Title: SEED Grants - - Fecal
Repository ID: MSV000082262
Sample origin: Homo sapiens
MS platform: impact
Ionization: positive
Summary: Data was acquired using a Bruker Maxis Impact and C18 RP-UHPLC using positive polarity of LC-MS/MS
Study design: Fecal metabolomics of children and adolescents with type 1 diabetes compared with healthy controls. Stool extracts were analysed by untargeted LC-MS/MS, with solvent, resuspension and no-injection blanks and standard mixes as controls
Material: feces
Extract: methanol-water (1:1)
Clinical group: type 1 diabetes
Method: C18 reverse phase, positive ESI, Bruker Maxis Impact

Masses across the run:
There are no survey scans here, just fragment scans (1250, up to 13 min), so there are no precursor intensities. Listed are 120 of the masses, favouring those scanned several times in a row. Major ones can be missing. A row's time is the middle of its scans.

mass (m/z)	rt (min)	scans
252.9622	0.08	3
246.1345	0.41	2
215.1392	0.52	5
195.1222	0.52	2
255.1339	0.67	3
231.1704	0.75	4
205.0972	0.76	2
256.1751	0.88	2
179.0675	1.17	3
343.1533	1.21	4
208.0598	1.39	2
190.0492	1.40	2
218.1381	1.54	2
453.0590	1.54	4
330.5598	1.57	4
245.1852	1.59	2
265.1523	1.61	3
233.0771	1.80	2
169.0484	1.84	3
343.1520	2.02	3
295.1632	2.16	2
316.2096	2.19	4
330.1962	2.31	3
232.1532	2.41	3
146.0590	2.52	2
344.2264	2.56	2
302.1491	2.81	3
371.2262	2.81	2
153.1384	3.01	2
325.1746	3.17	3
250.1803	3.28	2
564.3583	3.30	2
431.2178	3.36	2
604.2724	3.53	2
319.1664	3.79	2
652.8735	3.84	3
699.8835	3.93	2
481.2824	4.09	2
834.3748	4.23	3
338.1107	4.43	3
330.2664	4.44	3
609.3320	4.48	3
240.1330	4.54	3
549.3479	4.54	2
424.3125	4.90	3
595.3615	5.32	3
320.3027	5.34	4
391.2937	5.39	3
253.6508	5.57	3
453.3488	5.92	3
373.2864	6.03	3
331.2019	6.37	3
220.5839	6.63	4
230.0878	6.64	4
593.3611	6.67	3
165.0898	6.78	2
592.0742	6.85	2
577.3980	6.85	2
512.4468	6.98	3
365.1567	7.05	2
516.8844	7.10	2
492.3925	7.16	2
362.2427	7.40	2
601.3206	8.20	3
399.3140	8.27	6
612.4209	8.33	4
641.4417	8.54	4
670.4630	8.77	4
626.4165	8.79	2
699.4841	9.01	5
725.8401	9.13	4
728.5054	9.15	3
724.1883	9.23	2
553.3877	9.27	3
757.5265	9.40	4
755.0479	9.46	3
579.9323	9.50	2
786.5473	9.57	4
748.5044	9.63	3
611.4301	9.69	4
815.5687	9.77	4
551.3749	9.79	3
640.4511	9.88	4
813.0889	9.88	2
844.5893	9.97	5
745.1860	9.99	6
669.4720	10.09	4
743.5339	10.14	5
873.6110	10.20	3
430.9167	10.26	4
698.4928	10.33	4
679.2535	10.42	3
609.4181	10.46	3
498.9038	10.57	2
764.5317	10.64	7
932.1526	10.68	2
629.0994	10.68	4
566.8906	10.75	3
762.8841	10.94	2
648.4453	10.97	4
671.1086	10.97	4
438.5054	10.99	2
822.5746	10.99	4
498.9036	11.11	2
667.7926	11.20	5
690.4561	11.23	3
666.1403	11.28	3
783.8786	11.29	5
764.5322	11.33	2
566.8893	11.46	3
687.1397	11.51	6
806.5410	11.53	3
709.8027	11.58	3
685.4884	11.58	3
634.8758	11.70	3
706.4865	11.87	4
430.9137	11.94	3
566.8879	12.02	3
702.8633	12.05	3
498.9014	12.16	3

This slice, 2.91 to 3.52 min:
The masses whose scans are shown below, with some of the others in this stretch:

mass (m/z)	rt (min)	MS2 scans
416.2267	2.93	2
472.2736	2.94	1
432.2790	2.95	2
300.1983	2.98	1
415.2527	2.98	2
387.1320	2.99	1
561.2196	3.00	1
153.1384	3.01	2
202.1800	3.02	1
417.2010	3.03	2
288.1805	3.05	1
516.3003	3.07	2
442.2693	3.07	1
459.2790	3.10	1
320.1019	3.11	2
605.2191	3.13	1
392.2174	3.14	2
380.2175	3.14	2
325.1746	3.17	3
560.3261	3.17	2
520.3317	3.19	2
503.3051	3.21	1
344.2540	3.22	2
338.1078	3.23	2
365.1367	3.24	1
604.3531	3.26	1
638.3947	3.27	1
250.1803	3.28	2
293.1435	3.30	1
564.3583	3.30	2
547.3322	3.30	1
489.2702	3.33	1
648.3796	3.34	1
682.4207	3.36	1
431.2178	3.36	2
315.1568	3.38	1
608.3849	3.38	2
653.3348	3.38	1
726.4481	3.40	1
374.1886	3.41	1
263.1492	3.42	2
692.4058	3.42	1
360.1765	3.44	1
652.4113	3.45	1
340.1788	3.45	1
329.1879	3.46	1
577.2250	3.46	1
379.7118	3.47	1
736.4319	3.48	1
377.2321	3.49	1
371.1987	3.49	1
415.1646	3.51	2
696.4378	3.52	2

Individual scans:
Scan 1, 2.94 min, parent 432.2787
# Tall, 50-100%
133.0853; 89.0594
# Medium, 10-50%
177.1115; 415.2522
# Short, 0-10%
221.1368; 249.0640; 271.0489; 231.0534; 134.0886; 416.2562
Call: [M+NH4]+ of C18H38O10, probably Nonaethylene glycol, OCCOCCOCCOCCOCCOCCOCCOCCOCCO. (p = 0.86).
Fragment ions: 89.0594 C4H9O2+ from *CCOCCO; 133.0853 C6H13O3+ from *CCOCCOCCO; 177.1115 C8H17O4+ from *CCOCCOCCOCCO; 221.1368 C10H21O5+ from *CCOCCOCCOCCOCCO; 415.2522 C18H39O10+
Candidates for C18H38O10 [M+NH4]+, with the chance of each: 0.86 Nonaethylene glycol, OCCOCCOCCOCCOCCOCCOCCOCCOCCO; 0.14 none of these

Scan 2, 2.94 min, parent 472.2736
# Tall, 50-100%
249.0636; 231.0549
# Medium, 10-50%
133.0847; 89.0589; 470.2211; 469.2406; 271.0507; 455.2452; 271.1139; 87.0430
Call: Best ion formula, uncertain: C20H42NO11+. This scan alone may not settle the call.

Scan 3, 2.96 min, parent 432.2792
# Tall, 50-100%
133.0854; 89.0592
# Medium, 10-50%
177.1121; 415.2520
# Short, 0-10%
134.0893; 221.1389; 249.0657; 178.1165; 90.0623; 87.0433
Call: [M+NH4]+ of C18H38O10, probably Nonaethylene glycol, OCCOCCOCCOCCOCCOCCOCCOCCOCCO. (p = 0.87).
Fragment ions: 89.0592 C4H9O2+ from *CCOCCO; 133.0854 C6H13O3+ from *CCOCCOCCO; 177.1121 C8H17O4+ from *CCOCCOCCOCCO; 221.1389 C10H21O5+ from *CCOCCOCCOCCOCCO; 415.2520 C18H39O10+
Candidates for C18H38O10 [M+NH4]+, with the chance of each: 0.87 Nonaethylene glycol, OCCOCCOCCOCCOCCOCCOCCOCCOCCO; 0.13 none of these

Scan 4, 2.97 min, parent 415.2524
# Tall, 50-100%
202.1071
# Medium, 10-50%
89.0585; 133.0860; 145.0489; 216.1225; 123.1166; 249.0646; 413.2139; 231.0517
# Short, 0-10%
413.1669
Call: Elutes with scan 1, and together they fit one molecule, C18H38O10, as [M+NH4]+ there and [M+H]+ here. The ion is then C18H39O10+.

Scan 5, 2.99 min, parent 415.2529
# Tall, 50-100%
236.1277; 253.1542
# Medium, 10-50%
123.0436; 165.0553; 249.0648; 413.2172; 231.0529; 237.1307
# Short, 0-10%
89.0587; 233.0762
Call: Comes out with scan 1, and together they fit one molecule, C18H38O10, as [M+NH4]+ there and [M+H]+ here. [M+H]+ of C18H38O10, probably Nonaethylene glycol, OCCOCCOCCOCCOCCOCCOCCOCCOCCO. (p = 0.83). Likely class: Organooxygen compounds. This scan alone may not settle the call.
Fragment ions: 89.0587 C4H9O2+ from *CCOCCO; 123.0436 C7H7O2+; 165.0553 C9H9O3+
Candidates for C18H38O10 [M+H]+, with the chance of each: 0.83 Nonaethylene glycol, OCCOCCOCCOCCOCCOCCOCCOCCOCCO; 0.17 none of these

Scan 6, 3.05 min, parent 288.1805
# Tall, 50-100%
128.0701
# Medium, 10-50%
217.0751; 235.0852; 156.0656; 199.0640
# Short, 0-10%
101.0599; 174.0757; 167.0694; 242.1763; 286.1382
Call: Best ion formula, uncertain: C14H26NO5+. This scan alone may not settle the call. (p = 0.75).
Fragment ions: 101.0599 C5H9O2+; 128.0701 C6H10NO2+; 156.0656 C7H10NO3+; 174.0757 C7H12NO4+; 242.1763 C13H24NO3+

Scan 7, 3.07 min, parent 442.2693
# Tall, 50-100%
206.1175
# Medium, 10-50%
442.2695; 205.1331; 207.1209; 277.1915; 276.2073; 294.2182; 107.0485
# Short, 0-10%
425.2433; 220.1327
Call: C25H36N3O4+; most likely C25H35N3O4 as [M+H]+. No structure assigned. (p = 0.87).
Fragment ions: 107.0485 C7H7O+; 205.1331 C12H17N2O+; 206.1175 C12H16NO2+; 220.1327 C13H18NO2+; 276.2073 C16H26N3O+; 425.2433 C25H33N2O4+; 442.2695 C25H36N3O4+ precursor
Candidates for C25H35N3O4 [M+H]+, with the chance of each: 0.11 NCCCCN(CCCNC(=O)CCc1ccc(O)cc1)C(=O)CCc1ccc(O)cc1 (in silico); 0.05 O=C(CCc1ccc(O)cc1)NCCCCNCCCNC(=O)CCc1ccc(O)cc1 (in silico); 0.84 none of these

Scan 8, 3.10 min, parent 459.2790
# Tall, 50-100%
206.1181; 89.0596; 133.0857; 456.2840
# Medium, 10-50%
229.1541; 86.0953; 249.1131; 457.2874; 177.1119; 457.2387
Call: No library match. No confident formula. Small ions: 89.0596 C4H9O2+, 86.0953 C5H12N+.

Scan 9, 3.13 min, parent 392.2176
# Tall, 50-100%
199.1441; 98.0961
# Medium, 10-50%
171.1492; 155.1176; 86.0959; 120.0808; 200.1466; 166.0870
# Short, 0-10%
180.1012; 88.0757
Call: Best ion formula, uncertain: C20H30N3O5+. (p = 0.62).
Fragment ions: 86.0959 C5H12N+; 88.0757 C4H10NO+; 98.0961 C6H12N+; 120.0808 C8H10N+; 155.1176 C8H15N2O+; 166.0870 C9H12NO2+; 171.1492 C9H19N2O+; 180.1012 C10H14NO2+; 199.1441 C10H19N2O2+

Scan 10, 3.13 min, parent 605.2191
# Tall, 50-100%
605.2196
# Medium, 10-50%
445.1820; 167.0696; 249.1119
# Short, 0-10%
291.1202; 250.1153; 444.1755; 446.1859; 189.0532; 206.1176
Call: [M+Na]+ of C28H38O13; a weak lead is Lyoniresinol 9'-glucoside, COc1cc(C2c3c(cc(OC)c(O)c3OC)CC(CO)C2COC2OC(CO)C(O)C(O)C2O)cc(OC)c1O or something close to it. This scan alone may not settle the call. (p = 0.66).
Fragment ions: 167.0696 C9H11O3+; 605.2196 C28H38NaO13+ precursor

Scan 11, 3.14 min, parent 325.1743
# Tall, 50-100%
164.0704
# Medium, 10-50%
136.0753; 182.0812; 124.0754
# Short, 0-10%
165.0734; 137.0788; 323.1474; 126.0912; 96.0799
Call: Best ion formula, uncertain: C16H25N2O5+. This spectrum alone may not be enough to confirm it. (p = 0.52).
Fragment ions: 124.0754 C7H10NO+; 136.0753 C8H10NO+; 164.0704 C9H10NO2+; 182.0812 C9H12NO3+

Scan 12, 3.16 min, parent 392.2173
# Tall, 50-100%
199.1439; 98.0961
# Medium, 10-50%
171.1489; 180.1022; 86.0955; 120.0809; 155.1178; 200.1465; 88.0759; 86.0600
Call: Best ion formula, uncertain: C20H30N3O5+. (p = 0.62).
Fragment ions: 86.0600 C4H8NO+; 86.0955 C5H12N+; 88.0759 C4H10NO+; 98.0961 C6H12N+; 120.0809 C8H10N+; 155.1178 C8H15N2O+; 171.1489 C9H19N2O+; 180.1022 C10H14NO2+; 199.1439 C10H19N2O2+

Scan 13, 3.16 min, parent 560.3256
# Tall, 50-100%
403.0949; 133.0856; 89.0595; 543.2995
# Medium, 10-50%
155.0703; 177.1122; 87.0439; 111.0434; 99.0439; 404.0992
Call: C24H50NO13+; most likely C24H46O13 as [M+NH4]+. No structure assigned. This scan alone may not settle the call. (p = 0.89).
Fragment ions: 87.0439 C4H7O2+; 89.0595 C4H9O2+; 99.0439 C5H7O2+; 111.0434 C6H7O2+; 133.0856 C6H13O3+; 155.0703 C8H11O3+; 177.1122 C8H17O4+; 543.2995 C24H47O13+

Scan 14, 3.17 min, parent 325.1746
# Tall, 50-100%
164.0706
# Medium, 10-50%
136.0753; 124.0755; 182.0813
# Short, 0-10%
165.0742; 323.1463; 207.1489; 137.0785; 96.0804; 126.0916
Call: Best ion formula, uncertain: C16H25N2O5+. This spectrum alone may not be enough to confirm it. (p = 0.60).
Fragment ions: 124.0755 C7H10NO+; 136.0753 C8H10NO+; 164.0706 C9H10NO2+; 182.0813 C9H12NO3+

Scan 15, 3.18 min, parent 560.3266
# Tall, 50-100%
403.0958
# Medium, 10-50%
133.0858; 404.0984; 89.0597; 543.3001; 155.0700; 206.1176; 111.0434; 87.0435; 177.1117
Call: Best ion formula, uncertain: C24H50NO13+. This scan alone may not settle the call. (p = 0.78).
Fragment ions: 87.0435 C4H7O2+; 89.0597 C4H9O2+; 111.0434 C6H7O2+; 133.0858 C6H13O3+; 155.0700 C8H11O3+; 177.1117 C8H17O4+; 206.1176 C12H16NO2+; 543.3001 C24H47O13+

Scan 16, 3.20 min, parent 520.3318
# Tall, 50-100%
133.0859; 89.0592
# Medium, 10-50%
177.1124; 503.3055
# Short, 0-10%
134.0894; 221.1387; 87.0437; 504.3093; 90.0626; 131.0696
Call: Neutral formula C22H46O12 ([M+NH4]+); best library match undecaethylene glycol, SMILES OCCOCCOCCOCCOCCOCCOCCOCCOCCOCCOCCO.
Fragment ions: 87.0437 C4H7O2+; 89.0592 C4H9O2+ from *CCOCCO; 131.0696 C6H11O3+; 133.0859 C6H13O3+ from *CCOCCOCCO; 177.1124 C8H17O4+ from *CCOCCOCCOCCO; 221.1387 C10H21O5+ from *CCOCCOCCOCCOCCO; 503.3055 C22H47O12+

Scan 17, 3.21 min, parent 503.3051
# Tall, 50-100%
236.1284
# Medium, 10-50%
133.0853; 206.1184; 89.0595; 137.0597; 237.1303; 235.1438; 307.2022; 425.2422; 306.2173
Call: Elutes with scan 16, and the two masses fit one molecule, C22H46O12, as [M+NH4]+ there and [M+H]+ here. That would make the ion C22H47O12+.

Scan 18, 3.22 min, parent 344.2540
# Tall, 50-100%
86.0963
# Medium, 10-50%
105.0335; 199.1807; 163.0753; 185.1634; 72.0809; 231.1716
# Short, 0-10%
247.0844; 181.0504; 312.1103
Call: Best ion formula, uncertain: C17H34N3O4+. (p = 0.76).
Fragment ions: 72.0809 C4H10N+; 86.0963 C5H12N+; 105.0335 C7H5O+; 163.0753 C10H11O2+; 181.0504 C9H9O4+; 185.1634 C10H21N2O+; 199.1807 C11H23N2O+
Candidates for C17H33N3O4 [M+H]+, with the chance of each: 0.09 Leu-Val-Ile, CCC(C)C(NC(=O)C(NC(=O)C(N)CC(C)C)C(C)C)C(=O)O; 0.04 Leu-Ile-Val, CCC(C)C(NC(=O)C(N)CC(C)C)C(=O)NC(C(=O)O)C(C)C; 0.87 none of these

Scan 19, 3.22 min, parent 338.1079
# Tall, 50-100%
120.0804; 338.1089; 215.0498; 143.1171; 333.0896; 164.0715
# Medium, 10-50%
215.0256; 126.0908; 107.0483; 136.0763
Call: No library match. Candidate ion formulas, none certain: C19H17ClN3O+ 0.21.

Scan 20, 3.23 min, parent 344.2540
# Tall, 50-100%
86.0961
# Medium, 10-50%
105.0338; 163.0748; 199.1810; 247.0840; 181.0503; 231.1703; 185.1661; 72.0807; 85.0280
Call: C17H34N3O4+; most likely C17H33N3O4 as [M+H]+. No structure assigned. This scan alone may not settle the call. (p = 0.87).
Fragment ions: 72.0807 C4H10N+; 85.0280 C4H5O2+; 86.0961 C5H12N+; 105.0338 C7H5O+; 163.0748 C10H11O2+; 181.0503 C9H9O4+; 185.1661 C10H21N2O+; 199.1810 C11H23N2O+; 231.1703 C11H23N2O3+

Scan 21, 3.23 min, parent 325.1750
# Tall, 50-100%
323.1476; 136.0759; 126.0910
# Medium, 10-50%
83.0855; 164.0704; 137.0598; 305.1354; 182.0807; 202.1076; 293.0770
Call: Best ion formula, uncertain: C16H25N2O5+. This spectrum alone may not be enough to confirm it. (p = 0.62).
Fragment ions: 83.0855 C6H11+; 126.0910 C7H12NO+; 136.0759 C8H10NO+; 137.0598 C8H9O2+; 164.0704 C9H10NO2+; 182.0807 C9H12NO3+; 202.1076 C9H16NO4+

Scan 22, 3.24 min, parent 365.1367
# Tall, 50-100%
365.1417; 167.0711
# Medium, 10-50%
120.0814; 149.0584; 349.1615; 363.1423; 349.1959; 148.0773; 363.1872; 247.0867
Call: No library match. No confident formula.

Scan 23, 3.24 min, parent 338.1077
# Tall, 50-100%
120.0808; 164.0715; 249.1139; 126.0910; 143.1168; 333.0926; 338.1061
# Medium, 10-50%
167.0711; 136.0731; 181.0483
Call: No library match. Candidate ion formulas, none certain: C16H20NO5S+ 0.10.

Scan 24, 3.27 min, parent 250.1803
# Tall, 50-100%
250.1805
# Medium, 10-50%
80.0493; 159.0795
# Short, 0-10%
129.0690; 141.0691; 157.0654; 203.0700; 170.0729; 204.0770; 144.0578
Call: Composition C15H24NO2+; not identified further.

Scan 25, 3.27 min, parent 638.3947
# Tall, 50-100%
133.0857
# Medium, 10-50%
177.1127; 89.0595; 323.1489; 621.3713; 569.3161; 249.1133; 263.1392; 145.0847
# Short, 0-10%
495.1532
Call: C27H60NO15+; most likely C27H56O15 as [M+NH4]+. No structure assigned. This scan alone may not settle the call. (p = 0.76).
Fragment ions: 89.0595 C4H9O2+; 133.0857 C6H13O3+; 145.0847 C7H13O3+; 177.1127 C8H17O4+; 249.1133 C14H17O4+; 323.1489 C17H23O6+; 621.3713 C27H57O15+
Candidates for C27H56O15 [M+NH4]+, with the chance of each: 0.08 OCCOCCOCCOCCOCCOCCOCCOCCOCCOCCOCCOCOCCOCCO; 0.07 OCCOCCOCCOCCOCCOCCOCC(O)COCCOCCOCCOCCOCCOCCO (in silico); 0.85 none of these

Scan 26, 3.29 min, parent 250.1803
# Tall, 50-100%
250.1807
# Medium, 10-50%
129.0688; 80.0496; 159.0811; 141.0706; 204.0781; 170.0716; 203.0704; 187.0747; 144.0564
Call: Composition C15H24NO2+; not identified further. Much of the strong signal is not assigned to this ion.

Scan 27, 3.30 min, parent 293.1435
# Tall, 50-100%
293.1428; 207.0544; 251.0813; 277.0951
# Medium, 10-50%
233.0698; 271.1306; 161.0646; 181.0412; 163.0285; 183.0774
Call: Reads as calcium adduct ion (CaC15H25O3+). (p = 0.55)

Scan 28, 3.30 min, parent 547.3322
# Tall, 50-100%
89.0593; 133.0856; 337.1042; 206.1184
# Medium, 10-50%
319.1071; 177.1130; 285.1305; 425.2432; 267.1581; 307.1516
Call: [M+H]+ of C24H50O13, probably dodecaethylene glycol, OCCOCCOCCOCCOCCOCCOCCOCCOCCOCCOCCOCCO. (p = 0.81). Likely class: Organooxygen compounds.
Fragment ions: 89.0593 C4H9O2+ from *CCOCCO; 133.0856 C6H13O3+ from *CCOCCOCCO; 177.1130 C8H17O4+ from *CCOCCOCCOCCO; 267.1581 C15H23O4+; 285.1305 C14H21O6+
Candidates for C24H50O13 [M+H]+, with the chance of each: 0.81 dodecaethylene glycol, OCCOCCOCCOCCOCCOCCOCCOCCOCCOCCOCCOCCO; 0.19 none of these

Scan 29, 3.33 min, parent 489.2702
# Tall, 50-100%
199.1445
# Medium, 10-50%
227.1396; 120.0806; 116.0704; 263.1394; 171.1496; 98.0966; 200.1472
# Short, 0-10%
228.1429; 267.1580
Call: Best ion formula, uncertain: C25H37N4O6+. (p = 0.54).
Fragment ions: 98.0966 C6H12N+; 116.0704 C5H10NO2+; 120.0806 C8H10N+; 171.1496 C9H19N2O+; 199.1445 C10H19N2O2+; 227.1396 C11H19N2O3+; 263.1394 C14H19N2O3+

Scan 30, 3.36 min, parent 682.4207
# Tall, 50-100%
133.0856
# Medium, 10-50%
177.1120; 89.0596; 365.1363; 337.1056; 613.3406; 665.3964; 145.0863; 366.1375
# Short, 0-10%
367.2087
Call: C29H64NO16+; most likely C29H60O16 as [M+NH4]+. No structure assigned. (p = 0.75).
Fragment ions: 89.0596 C4H9O2+; 133.0856 C6H13O3+; 145.0863 C7H13O3+; 177.1120 C8H17O4+; 665.3964 C29H61O16+
Candidates for C29H60O16 [M+NH4]+, with the chance of each: 0.12 OCCOCCOCCOCCOCCOCCOCCOCC(O)COCCOCCOCCOCCOCCOCCO (in silico); 0.05 COC(O)COCCOCCOCCOCCOCCOCCOCCOCCOCCOCCOCCOCCOCCO; 0.04 OCCOCCOCCOCCOCCOCCOCC(O)CC(O)COCCOCCOCCOCCOCCOCCO (in silico); 0.79 none of these

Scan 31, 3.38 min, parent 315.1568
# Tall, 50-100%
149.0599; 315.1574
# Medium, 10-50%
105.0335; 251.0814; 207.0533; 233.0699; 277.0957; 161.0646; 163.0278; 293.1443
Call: Best ion formula, uncertain: C17H24NaO4+.

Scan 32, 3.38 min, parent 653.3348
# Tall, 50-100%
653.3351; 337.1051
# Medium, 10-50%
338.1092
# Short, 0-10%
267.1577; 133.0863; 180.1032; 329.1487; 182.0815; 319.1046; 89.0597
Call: C28H54NaO15+; most likely C28H54O15 as [M+Na]+. No structure assigned. This ion alone may not settle the call. (p = 0.87).
Fragment ions: 89.0597 C4H9O2+; 133.0863 C6H13O3+; 319.1046 C13H19O9+; 653.3351 C28H54NaO15+ precursor

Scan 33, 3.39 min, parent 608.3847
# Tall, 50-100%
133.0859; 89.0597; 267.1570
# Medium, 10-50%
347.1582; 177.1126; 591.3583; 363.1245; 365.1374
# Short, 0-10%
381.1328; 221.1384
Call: Tentatively HO-PEG13-OH, OCCOCCOCCOCCOCCOCCOCCOCCOCCOCCOCCOCCOCCO (C26H54O14, [M+NH4]+). (p = 0.70).
Fragment ions: 89.0597 C4H9O2+; 133.0859 C6H13O3+; 177.1126 C8H17O4+; 221.1384 C10H21O5+; 267.1570 C15H23O4+; 347.1582 C12H27O11+; 591.3583 C26H55O14+
Candidates for C26H54O14 [M+NH4]+, with the chance of each: 0.70 HO-PEG13-OH, OCCOCCOCCOCCOCCOCCOCCOCCOCCOCCOCCOCCOCCO; 0.30 none of these

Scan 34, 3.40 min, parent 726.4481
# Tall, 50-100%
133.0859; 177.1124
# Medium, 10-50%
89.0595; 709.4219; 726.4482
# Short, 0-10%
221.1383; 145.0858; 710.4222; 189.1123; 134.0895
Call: C31H68NO17+; most likely C31H64O17 as [M+NH4]+. No structure assigned. (p = 0.80).
Fragment ions: 89.0595 C4H9O2+; 133.0859 C6H13O3+; 145.0858 C7H13O3+; 177.1124 C8H17O4+; 189.1123 C9H17O4+; 221.1383 C10H21O5+; 709.4219 C31H65O17+; 710.4222 C30H64NO17+; 726.4482 C31H68NO17+ precursor
Candidates for C31H64O17 [M+NH4]+, with the chance of each: 0.10 OCCOCCOCCOCCOCCOCCOCCOCC(O)COCCOCCOCCOCCOCCOCCOCCO (in silico); 0.90 none of these

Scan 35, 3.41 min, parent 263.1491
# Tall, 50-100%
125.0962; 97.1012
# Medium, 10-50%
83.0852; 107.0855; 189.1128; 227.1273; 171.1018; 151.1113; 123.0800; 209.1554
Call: Likely the lipid MG 9:1;O2 (C12H22O6, [M+H]+). (p = 0.75).
Fragment ions: 83.0852 C6H11+; 97.1012 C7H13+; 107.0855 C8H11+; 123.0800 C8H11O+; 125.0962 C8H13O+; 151.1113 C10H15O+; 171.1018 C9H15O3+; 189.1128 C9H17O4+; 227.1273 C12H19O4+

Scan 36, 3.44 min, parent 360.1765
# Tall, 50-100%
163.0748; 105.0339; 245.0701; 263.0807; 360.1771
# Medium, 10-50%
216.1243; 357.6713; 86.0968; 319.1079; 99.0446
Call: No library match. No confident formula. Small ions: 86.0968 C5H12N+.

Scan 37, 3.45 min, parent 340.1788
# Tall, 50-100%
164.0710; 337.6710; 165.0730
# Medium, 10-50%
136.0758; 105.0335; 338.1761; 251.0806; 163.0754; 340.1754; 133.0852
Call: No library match. No confident formula.

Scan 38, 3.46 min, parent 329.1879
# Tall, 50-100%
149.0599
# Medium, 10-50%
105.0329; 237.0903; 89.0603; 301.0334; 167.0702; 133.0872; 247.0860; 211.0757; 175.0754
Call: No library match. No confident formula. Small ions: 89.0603 C4H9O2+.

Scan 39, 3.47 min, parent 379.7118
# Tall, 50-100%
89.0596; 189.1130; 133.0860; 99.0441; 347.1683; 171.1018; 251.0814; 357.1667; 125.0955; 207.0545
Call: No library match. No confident formula. Small ions: 89.0596 C4H9O2+.

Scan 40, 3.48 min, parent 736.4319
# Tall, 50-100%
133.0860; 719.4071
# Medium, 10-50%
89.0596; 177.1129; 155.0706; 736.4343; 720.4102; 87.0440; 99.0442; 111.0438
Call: Best ion formula, uncertain: C32H66NO17+. (p = 0.56).
Fragment ions: 87.0440 C4H7O2+; 89.0596 C4H9O2+; 99.0442 C5H7O2+; 111.0438 C6H7O2+; 133.0860 C6H13O3+; 155.0706 C8H11O3+; 177.1129 C8H17O4+; 719.4071 C32H63O17+; 736.4343 C32H66NO17+ precursor

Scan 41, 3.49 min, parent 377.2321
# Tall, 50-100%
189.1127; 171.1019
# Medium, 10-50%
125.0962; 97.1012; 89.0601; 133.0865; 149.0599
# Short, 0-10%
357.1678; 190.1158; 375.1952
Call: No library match. No confident formula. Small ions: 97.1012 C7H13+, 89.0601 C4H9O2+.

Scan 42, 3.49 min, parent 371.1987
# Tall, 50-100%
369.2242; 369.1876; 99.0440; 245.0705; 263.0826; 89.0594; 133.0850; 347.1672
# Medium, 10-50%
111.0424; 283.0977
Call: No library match. No confident formula. Small ions: 89.0594 C4H9O2+.

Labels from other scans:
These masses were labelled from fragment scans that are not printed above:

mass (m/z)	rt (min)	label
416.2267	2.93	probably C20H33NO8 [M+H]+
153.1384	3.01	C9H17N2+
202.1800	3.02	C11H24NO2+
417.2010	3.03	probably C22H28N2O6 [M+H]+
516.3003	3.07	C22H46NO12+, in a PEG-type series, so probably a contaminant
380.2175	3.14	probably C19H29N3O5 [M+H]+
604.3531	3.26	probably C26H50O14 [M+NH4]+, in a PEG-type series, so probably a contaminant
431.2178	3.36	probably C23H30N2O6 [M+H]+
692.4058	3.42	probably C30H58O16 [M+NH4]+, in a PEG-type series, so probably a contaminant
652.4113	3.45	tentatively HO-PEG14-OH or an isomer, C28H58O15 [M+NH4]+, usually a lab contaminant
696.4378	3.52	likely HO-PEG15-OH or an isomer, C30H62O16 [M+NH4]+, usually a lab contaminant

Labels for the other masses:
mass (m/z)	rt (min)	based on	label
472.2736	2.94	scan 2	tentatively C20H42NO11+, in a PEG-type series, so probably a contaminant
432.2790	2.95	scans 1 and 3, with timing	probably [M+NH4]+ of the molecule that gives 415.2527 (likely Nonaethylene glycol), usually a lab contaminant
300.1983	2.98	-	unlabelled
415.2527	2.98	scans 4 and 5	likely Nonaethylene glycol, C18H38O10 [M+H]+, usually a lab contaminant
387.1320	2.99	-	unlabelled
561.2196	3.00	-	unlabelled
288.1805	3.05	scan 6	tentatively C14H26NO5+
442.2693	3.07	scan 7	probably C25H35N3O4 [M+H]+
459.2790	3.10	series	likely a PEG-type polymer or detergent, one of a series with steps of C2H4O
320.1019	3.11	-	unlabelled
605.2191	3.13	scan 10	tentatively Lyoniresinol 9'-glucoside or an isomer, C28H38O13 [M+Na]+
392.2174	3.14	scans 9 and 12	tentatively C20H30N3O5+
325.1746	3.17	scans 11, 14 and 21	tentatively C16H25N2O5+
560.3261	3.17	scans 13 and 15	probably C24H46O13 [M+NH4]+, in a PEG-type series, so probably a contaminant
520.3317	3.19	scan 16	putatively undecaethylene glycol, C22H46O12 [M+NH4]+, usually a lab contaminant
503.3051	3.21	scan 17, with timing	probably [M+H]+ of the molecule that gives 520.3317 (putatively undecaethylene glycol), usually a lab contaminant
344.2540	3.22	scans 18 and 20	probably C17H33N3O4 [M+H]+
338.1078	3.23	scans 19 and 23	unlabelled
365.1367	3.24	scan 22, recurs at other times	unlabelled (perhaps background, or a peak's tail)
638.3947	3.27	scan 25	probably C27H56O15 [M+NH4]+
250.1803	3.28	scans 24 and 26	probably C15H24NO2+
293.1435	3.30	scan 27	probably a calcium adduct ion
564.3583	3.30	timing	probably [M+NH4]+ of the molecule that gives 547.3322 (likely dodecaethylene glycol), usually a lab contaminant
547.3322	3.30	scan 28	likely dodecaethylene glycol, C24H50O13 [M+H]+, usually a lab contaminant
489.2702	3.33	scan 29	tentatively C25H37N4O6+
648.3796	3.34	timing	probably [M+NH4]+ of the molecule that gives 653.3348 (C28H54O15)
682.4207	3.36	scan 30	probably C29H60O16 [M+NH4]+
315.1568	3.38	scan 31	tentatively C17H24NaO4+
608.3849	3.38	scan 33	tentatively HO-PEG13-OH, C26H54O14 [M+NH4]+, usually a lab contaminant
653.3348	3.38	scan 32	probably C28H54O15 [M+Na]+
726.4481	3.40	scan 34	probably C31H64O17 [M+NH4]+
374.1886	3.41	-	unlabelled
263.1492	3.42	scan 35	likely MG 9:1;O2, C12H22O6 [M+H]+
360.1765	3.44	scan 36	unlabelled
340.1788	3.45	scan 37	unlabelled
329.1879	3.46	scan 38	unlabelled
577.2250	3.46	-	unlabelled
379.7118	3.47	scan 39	unlabelled
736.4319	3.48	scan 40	tentatively C32H66NO17+, in a PEG-type series, so probably a contaminant
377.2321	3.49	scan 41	unlabelled
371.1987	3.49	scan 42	unlabelled
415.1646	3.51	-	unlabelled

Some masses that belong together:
- At 2.98 min, 2 masses probably come from one molecule, likely Nonaethylene glycol (C18H38O10), usually a lab contaminant: 415.2527 [M+H]+ and 432.2790 [M+NH4]+.
- At 3.19 min, 2 masses probably come from one molecule, putatively undecaethylene glycol (C22H46O12), usually a lab contaminant: 520.3317 [M+NH4]+ and 503.3051 [M+H]+.
- At 3.30 min, 2 masses probably come from one molecule, likely dodecaethylene glycol (C24H50O13), usually a lab contaminant: 547.3322 [M+H]+ and 564.3583 [M+NH4]+.
- At 3.38 min, 2 masses probably come from one molecule, C28H54O15: 653.3348 [M+Na]+ and 648.3796 [M+NH4]+.